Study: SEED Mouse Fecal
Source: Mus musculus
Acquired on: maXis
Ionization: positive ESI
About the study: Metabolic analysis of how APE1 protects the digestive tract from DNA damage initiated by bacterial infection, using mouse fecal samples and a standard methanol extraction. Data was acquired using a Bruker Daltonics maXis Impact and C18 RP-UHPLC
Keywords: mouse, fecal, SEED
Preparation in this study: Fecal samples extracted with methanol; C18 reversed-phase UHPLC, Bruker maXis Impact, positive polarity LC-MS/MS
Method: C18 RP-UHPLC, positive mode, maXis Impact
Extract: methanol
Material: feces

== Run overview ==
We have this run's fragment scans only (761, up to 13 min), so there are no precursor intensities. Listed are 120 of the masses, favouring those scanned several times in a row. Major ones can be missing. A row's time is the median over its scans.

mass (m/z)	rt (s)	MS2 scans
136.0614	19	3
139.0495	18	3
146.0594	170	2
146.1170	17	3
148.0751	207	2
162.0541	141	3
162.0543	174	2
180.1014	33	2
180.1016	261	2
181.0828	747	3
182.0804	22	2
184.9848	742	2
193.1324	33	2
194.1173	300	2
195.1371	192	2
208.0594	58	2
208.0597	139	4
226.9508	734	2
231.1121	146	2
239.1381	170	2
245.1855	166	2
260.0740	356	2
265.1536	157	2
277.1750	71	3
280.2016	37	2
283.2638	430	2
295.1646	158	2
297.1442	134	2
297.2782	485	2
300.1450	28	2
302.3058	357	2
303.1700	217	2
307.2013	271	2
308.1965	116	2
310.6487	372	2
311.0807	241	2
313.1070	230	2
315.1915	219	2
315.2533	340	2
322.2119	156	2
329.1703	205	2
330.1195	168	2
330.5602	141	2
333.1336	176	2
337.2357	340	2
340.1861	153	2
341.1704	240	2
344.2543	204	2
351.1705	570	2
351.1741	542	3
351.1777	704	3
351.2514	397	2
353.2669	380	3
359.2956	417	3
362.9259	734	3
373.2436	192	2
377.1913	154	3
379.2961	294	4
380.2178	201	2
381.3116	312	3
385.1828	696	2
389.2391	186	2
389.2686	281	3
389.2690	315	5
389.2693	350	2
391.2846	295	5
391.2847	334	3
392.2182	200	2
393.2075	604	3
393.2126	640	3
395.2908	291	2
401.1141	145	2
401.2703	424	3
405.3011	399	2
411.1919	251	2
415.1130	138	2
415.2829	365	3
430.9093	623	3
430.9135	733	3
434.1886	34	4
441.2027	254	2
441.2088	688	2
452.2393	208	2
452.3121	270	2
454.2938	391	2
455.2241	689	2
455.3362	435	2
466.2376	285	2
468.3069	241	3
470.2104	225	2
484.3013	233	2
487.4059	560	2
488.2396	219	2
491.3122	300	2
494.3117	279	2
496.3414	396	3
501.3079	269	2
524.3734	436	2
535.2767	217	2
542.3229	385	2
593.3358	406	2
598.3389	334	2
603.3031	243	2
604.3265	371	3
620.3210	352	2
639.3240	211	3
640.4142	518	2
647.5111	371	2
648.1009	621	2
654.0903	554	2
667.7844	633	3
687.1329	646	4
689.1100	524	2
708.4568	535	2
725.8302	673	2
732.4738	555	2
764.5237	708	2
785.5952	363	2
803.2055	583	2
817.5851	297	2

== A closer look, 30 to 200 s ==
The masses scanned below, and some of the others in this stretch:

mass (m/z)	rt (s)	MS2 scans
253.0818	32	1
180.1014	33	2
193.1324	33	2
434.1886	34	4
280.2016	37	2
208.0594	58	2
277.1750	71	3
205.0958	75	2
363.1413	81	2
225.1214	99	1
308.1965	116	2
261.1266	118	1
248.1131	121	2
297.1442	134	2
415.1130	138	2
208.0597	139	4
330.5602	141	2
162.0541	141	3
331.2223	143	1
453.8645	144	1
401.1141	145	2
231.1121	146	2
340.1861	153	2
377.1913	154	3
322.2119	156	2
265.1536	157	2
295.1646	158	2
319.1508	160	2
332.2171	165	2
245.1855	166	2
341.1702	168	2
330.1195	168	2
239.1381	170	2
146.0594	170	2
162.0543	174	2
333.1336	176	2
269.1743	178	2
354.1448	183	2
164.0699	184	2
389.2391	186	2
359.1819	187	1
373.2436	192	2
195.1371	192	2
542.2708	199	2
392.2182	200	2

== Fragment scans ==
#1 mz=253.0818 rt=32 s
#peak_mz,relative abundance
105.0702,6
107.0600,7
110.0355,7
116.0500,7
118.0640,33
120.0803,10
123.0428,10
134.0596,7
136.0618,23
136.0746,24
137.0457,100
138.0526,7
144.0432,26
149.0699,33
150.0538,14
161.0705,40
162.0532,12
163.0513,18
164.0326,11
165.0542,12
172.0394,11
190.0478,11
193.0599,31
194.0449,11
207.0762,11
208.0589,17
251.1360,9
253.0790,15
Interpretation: Composition C11H13N2O5+; not identified further.
Peak formulas, by exact mass: m/z 105.0702 C8H9+; m/z 107.0600 C6H7N2+; m/z 116.0500 C8H6N+; m/z 118.0640 C8H8N+; m/z 120.0803 C8H10N+; m/z 123.0428 C7H7O2+; m/z 134.0596 C8H8NO+; m/z 136.0746 C8H10NO+; m/z 144.0432 C9H6NO+; m/z 149.0699 C8H9N2O+; m/z 150.0538 C8H8NO2+; m/z 161.0705 C9H9N2O+; m/z 164.0326 C8H6NO3+; m/z 165.0542 C9H9O3+; m/z 172.0394 C10H6NO2+; m/z 193.0599 C9H9N2O3+; m/z 194.0449 C9H8NO4+; m/z 207.0762 C10H11N2O3+; m/z 208.0589 C10H10NO4+; m/z 253.0790 C11H13N2O5+ (precursor)
Chance of each structure for C11H12N2O5 [M+H]+: NC(=O)C(=O)NC(Cc1ccc(O)cc1)C(=O)O (in silico) (7%); NC(=O)C12C(=O)NC(=O)C1(C(=O)O)C21CCCC1 (3%); something else (90%)

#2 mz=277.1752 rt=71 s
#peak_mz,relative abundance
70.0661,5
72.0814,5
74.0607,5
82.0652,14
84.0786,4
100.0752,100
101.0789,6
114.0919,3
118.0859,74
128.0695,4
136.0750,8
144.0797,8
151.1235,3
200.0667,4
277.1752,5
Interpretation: Likely formula C12H24N2O5 ([M+H]+, ion C12H25N2O5+). Class: Carboxylic acids and derivatives.
Peak formulas, by exact mass: m/z 70.0661 C4H8N+; m/z 72.0814 C4H10N+; m/z 74.0607 C3H8NO+; m/z 82.0652 C5H8N+; m/z 100.0752 C5H10NO+; m/z 118.0859 C5H12NO2+; m/z 128.0695 C6H10NO2+; m/z 136.0750 C8H10NO+; m/z 144.0797 C10H10N+; m/z 277.1752 C12H25N2O5+ (precursor)

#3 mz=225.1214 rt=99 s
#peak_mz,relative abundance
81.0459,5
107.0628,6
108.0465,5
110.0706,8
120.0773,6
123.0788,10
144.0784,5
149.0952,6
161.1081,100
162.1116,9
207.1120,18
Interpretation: Likely formula C11H16N2O3 ([M+H]+, ion C11H17N2O3+).
Peak formulas, by exact mass: m/z 149.0952 C10H13O+; m/z 161.1081 C10H13N2+; m/z 207.1120 C11H15N2O2+

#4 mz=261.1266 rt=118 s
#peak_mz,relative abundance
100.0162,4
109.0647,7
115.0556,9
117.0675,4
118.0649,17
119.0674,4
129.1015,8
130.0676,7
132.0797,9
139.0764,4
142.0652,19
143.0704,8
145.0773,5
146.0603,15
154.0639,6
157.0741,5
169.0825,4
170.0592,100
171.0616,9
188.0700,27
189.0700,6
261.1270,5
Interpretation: Tentative composition C11H21N2O3S+. The call may need more than this one scan. Some main peaks are unassigned, so the spectrum may be mixed.

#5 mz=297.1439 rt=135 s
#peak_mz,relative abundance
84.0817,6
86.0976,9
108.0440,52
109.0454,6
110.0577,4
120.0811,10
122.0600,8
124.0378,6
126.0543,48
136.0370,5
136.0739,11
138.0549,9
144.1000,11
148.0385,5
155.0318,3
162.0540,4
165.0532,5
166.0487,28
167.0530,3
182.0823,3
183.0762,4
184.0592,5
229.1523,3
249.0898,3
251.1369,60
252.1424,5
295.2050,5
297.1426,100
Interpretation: Likely formula C14H20N2O5 ([M+H]+, ion C14H21N2O5+). Class: Carboxylic acids and derivatives.
Peak formulas, by exact mass: m/z 84.0817 C5H10N+; m/z 108.0440 C6H6NO+; m/z 120.0811 C8H10N+; m/z 122.0600 C7H8NO+; m/z 124.0378 C6H6NO2+; m/z 126.0543 C6H8NO2+; m/z 138.0549 C7H8NO2+; m/z 148.0385 C8H6NO2+; m/z 162.0540 C9H8NO2+; m/z 165.0532 C9H9O3+; m/z 166.0487 C8H8NO3+; m/z 182.0823 C9H12NO3+; m/z 183.0762 C8H11N2O3+; m/z 184.0592 C8H10NO4+; m/z 251.1369 C13H19N2O3+; m/z 297.1426 C14H21N2O5+ (precursor)

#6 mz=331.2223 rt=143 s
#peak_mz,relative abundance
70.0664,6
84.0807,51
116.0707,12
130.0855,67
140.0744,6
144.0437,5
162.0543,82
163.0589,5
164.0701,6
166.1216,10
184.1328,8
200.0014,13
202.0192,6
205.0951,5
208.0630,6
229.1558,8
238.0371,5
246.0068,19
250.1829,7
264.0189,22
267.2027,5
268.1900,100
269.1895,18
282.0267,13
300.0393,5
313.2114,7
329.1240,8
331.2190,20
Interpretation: Low-mass fragments fit 116.0707 C5H10NO2+, 84.0807 C5H10N+. Commonly read as 84.0807 (lysine or pipecolate immonium), though other structures fit. Formula: undetermined. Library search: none.

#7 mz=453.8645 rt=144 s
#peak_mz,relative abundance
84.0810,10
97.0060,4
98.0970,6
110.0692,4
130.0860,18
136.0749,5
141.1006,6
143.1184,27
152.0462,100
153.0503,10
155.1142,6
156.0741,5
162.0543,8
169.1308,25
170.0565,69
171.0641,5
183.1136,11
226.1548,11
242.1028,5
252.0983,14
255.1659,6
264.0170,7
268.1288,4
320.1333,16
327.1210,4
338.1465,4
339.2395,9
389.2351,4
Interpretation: Low-mass fragments fit 143.1184 C7H15N2O+, 98.0970 C6H12N+, 84.0810 C5H10N+. Formula: undetermined. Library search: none.

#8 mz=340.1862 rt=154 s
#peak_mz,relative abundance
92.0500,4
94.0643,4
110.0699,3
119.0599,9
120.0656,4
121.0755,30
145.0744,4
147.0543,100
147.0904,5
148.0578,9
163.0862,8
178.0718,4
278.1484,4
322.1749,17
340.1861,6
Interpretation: Likely formula C16H25N3O5 ([M+H]+, ion C16H26N3O5+). A better scan would help confirm this.
Peak formulas, by exact mass: m/z 94.0643 C6H8N+; m/z 119.0599 C7H7N2+; m/z 121.0755 C7H9N2+; m/z 147.0543 C8H7N2O+; m/z 147.0904 C9H11N2+; m/z 163.0862 C9H11N2O+; m/z 178.0718 C6H12NO5+; m/z 322.1749 C16H24N3O4+; m/z 340.1861 C16H26N3O5+ (precursor)

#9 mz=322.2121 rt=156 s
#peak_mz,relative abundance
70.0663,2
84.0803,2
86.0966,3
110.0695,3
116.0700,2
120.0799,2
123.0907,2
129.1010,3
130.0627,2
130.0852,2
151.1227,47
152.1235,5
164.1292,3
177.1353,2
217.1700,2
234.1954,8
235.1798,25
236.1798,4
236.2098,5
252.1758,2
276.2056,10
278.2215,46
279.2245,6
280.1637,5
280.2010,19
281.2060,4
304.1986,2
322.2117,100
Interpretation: Tentative composition C17H28N3O3+. A better scan would help confirm this.
Peak formulas, by exact mass: m/z 84.0803 C5H10N+; m/z 86.0966 C5H12N+; m/z 123.0907 C7H11N2+; m/z 129.1010 C6H13N2O+; m/z 151.1227 C9H15N2+; m/z 217.1700 C14H21N2+; m/z 234.1954 C14H24N3+; m/z 235.1798 C14H23N2O+; m/z 276.2056 C16H26N3O+; m/z 278.2215 C16H28N3O+; m/z 280.1637 C14H22N3O3+; m/z 280.2010 C15H26N3O2+; m/z 322.2117 C17H28N3O3+ (precursor)
Chance of each structure for C17H27N3O3 [M+H]+: CC(=O)NC(CCCCNCCCCc1cccnc1)C(=O)O (in silico) (12%); something else (88%)

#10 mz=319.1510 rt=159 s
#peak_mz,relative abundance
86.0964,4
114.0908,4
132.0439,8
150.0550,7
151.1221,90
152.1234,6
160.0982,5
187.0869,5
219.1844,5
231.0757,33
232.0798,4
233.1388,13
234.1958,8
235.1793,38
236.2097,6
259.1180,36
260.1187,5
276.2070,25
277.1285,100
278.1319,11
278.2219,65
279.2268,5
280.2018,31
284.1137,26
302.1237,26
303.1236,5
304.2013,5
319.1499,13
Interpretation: Tentative composition C14H19N6O3+. A better scan would help confirm this.
Peak formulas, by exact mass: m/z 114.0908 C6H12NO+; m/z 132.0439 C8H6NO+; m/z 150.0550 C8H8NO2+; m/z 151.1221 C9H15N2+; m/z 187.0869 C11H11N2O+; m/z 231.0757 C12H11N2O3+; m/z 233.1388 C12H17N4O+; m/z 259.1180 C13H15N4O2+; m/z 277.1285 C13H17N4O3+; m/z 284.1137 C14H14N5O2+; m/z 302.1237 C14H16N5O3+; m/z 319.1499 C14H19N6O3+ (precursor)

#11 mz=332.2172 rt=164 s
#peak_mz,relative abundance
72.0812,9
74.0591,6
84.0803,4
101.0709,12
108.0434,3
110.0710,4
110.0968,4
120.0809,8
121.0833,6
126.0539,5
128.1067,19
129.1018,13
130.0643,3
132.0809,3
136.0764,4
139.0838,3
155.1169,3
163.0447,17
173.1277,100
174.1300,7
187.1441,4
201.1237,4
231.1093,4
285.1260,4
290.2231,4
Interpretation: Likely formula C15H29N3O5 ([M+H]+, ion C15H30N3O5+).
Peak formulas, by exact mass: m/z 72.0812 C4H10N+; m/z 74.0591 C3H8NO+; m/z 101.0709 C4H9N2O+; m/z 110.0710 C5H8N3+; m/z 110.0968 C7H12N+; m/z 120.0809 C8H10N+; m/z 126.0539 C6H8NO2+; m/z 128.1067 C7H14NO+; m/z 129.1018 C6H13N2O+; m/z 136.0764 C8H10NO+; m/z 173.1277 C8H17N2O2+; m/z 187.1441 C9H19N2O2+
Chance of each structure for C15H29N3O5 [M+H]+: Thr-Val-Ile, CCC(C)C(NC(=O)C(NC(=O)C(N)C(C)O)C(C)C)C(=O)O (19%); Thr-Val-Leu, CC(C)CC(NC(=O)C(NC(=O)C(N)C(C)O)C(C)C)C(=O)O (17%); something else (64%)

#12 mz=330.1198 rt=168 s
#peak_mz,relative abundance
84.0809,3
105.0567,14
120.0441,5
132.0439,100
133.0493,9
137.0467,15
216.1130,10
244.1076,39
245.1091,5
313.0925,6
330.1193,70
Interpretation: Tentative composition C15H16N5O4+. A better scan would help confirm this.
Peak formulas, by exact mass: m/z 120.0441 C7H6NO+; m/z 132.0439 C8H6NO+; m/z 216.1130 C12H14N3O+; m/z 244.1076 C13H14N3O2+; m/z 313.0925 C15H13N4O4+; m/z 330.1193 C15H16N5O4+ (precursor)

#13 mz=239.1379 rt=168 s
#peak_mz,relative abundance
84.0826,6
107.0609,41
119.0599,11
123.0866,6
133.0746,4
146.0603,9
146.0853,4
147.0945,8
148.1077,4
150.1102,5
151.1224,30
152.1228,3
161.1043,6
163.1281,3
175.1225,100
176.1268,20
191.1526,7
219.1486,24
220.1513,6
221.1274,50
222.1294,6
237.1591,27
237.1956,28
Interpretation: Likely formula C12H18N2O3 ([M+H]+, ion C12H19N2O3+). A better scan would help confirm this.
Peak formulas, by exact mass: m/z 107.0609 C6H7N2+; m/z 119.0599 C7H7N2+; m/z 133.0746 C8H9N2+; m/z 146.0603 C9H8NO+; m/z 151.1224 C9H15N2+; m/z 175.1225 C11H15N2+; m/z 221.1274 C12H17N2O2+

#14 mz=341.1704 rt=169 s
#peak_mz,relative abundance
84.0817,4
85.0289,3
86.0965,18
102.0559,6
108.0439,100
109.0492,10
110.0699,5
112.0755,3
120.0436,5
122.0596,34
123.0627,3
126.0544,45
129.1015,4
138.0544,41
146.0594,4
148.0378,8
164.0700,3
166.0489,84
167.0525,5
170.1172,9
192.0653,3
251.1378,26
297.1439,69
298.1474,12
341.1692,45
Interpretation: Tentative composition C16H25N2O6+. May be an in-source fragment.
Peak formulas, by exact mass: m/z 84.0817 C5H10N+; m/z 86.0965 C5H12N+; m/z 102.0559 C4H8NO2+; m/z 108.0439 C6H6NO+; m/z 120.0436 C7H6NO+; m/z 122.0596 C7H8NO+; m/z 126.0544 C6H8NO2+; m/z 138.0544 C7H8NO2+; m/z 146.0594 C9H8NO+; m/z 148.0378 C8H6NO2+; m/z 166.0489 C8H8NO3+; m/z 170.1172 C9H16NO2+; m/z 251.1378 C13H19N2O3+; m/z 297.1439 C14H21N2O5+; m/z 341.1692 C16H25N2O6+ (precursor)

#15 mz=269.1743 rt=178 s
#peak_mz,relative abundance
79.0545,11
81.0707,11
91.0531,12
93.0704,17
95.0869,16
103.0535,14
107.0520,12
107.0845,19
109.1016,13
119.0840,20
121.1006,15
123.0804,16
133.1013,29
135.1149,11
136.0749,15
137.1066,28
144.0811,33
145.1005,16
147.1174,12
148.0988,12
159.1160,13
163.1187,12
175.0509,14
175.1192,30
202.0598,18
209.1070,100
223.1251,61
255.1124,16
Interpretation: Composition C15H25O4+; not identified further. A better scan would help confirm this. Some main peaks are unassigned, so the spectrum may be mixed.

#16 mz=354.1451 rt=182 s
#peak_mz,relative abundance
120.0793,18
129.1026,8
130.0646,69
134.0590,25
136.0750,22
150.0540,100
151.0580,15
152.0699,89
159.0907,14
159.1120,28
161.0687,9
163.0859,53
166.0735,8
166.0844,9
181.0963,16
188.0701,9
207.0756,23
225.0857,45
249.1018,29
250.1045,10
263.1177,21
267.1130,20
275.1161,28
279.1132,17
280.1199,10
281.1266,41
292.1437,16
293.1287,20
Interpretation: Likely formula C19H19N3O4 ([M+H]+, ion C19H20N3O4+).
Peak formulas, by exact mass: m/z 120.0793 C8H10N+; m/z 129.1026 C6H13N2O+; m/z 130.0646 C9H8N+; m/z 134.0590 C8H8NO+; m/z 136.0750 C8H10NO+; m/z 150.0540 C8H8NO2+; m/z 152.0699 C8H10NO2+; m/z 159.0907 C10H11N2+; m/z 163.0859 C9H11N2O+; m/z 181.0963 C9H13N2O2+; m/z 188.0701 C11H10NO2+; m/z 207.0756 C10H11N2O3+; m/z 225.0857 C10H13N2O4+; m/z 249.1018 C16H13N2O+; m/z 263.1177 C17H15N2O+; m/z 267.1130 C16H15N2O2+; m/z 275.1161 C18H15N2O+; m/z 279.1132 C17H15N2O2+; m/z 281.1266 C17H17N2O2+; m/z 292.1437 C18H18N3O+; m/z 293.1287 C18H17N2O2+
Chance of each structure for C19H19N3O4 [M+H]+: Cc1ncc(CO)c(C2NC(C(=O)O)Cc3c2[nH]c2ccccc32)c1O (46%); Cc1ncc(CO)c(C=NC(Cc2c[nH]c3ccccc23)C(=O)O)c1O (9%); O=C(O)C1=CC(=CC=NC(Cc2c[nH]c3ccccc23)C(=O)O)CCN1 (3%); something else (42%)

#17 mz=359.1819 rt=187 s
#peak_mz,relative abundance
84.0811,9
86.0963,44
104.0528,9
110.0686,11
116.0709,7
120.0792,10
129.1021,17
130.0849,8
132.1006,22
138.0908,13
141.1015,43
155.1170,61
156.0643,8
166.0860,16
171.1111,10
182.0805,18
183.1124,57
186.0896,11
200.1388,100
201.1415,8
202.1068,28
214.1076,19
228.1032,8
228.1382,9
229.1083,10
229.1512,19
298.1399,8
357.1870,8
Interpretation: Low-mass fragments fit 116.0709 C5H10NO2+, 86.0963 C5H12N+, 84.0811 C5H10N+. Commonly read as 86.0963 (leucine or isoleucine immonium), though other structures fit. Formula candidates: C16H27N2O7+, score 0.34. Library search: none.

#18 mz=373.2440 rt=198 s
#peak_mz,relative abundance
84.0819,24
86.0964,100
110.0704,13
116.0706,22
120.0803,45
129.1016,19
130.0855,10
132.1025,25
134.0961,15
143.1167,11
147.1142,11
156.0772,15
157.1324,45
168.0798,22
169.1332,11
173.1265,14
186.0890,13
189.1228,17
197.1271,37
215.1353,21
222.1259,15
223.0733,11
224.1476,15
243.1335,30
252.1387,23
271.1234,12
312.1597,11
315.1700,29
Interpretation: Likely formula C17H32N4O5 ([M+H]+, ion C17H33N4O5+). A better scan would help confirm this.
Peak formulas, by exact mass: m/z 86.0964 C5H12N+; m/z 110.0704 C5H8N3+; m/z 116.0706 C5H10NO2+; m/z 120.0803 C8H10N+; m/z 129.1016 C6H13N2O+; m/z 130.0855 C6H12NO2+; m/z 132.1025 C6H14NO2+; m/z 134.0961 C9H12N+; m/z 143.1167 C7H15N2O+; m/z 156.0772 C6H10N3O2+; m/z 157.1324 C8H17N2O+; m/z 168.0798 C12H10N+; m/z 169.1332 C9H17N2O+; m/z 189.1228 C8H17N2O3+; m/z 197.1271 C10H17N2O2+; m/z 243.1335 C11H19N2O4+

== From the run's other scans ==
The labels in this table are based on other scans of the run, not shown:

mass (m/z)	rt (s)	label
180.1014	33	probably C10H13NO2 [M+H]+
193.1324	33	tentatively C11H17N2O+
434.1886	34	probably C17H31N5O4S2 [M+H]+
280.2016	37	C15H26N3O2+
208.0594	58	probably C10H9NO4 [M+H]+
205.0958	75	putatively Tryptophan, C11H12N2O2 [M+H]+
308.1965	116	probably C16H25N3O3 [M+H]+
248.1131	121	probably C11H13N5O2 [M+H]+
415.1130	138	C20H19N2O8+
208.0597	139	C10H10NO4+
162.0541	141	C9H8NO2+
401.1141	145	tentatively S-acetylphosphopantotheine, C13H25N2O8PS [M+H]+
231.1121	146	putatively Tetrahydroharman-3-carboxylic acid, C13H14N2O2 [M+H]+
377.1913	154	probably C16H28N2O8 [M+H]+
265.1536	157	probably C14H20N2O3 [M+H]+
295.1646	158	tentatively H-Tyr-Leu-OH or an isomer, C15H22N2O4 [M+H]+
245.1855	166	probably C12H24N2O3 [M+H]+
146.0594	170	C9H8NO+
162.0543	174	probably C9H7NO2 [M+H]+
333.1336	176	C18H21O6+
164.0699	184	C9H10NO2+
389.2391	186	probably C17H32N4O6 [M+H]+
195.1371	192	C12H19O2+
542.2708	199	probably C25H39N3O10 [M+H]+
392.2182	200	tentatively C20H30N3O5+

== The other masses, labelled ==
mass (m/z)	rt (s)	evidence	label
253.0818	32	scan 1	C11H13N2O5+
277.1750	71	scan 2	probably C12H24N2O5 [M+H]+
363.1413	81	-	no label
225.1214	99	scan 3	probably C11H16N2O3 [M+H]+
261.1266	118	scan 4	tentatively C11H21N2O3S+ (the spectrum may be mixed)
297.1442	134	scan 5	probably C14H20N2O5 [M+H]+
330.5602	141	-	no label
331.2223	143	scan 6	no label
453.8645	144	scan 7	no label
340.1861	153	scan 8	probably C16H25N3O5 [M+H]+
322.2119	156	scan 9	tentatively C17H28N3O3+
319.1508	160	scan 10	tentatively C14H19N6O3+
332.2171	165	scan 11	probably C15H29N3O5 [M+H]+
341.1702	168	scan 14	tentatively C16H25N2O6+
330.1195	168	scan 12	tentatively C15H16N5O4+
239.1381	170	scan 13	probably C12H18N2O3 [M+H]+
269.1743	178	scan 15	probably C15H25O4+ (the spectrum may be mixed)
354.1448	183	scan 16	probably C19H19N3O4 [M+H]+
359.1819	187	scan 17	no label
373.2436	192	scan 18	probably C17H32N4O5 [M+H]+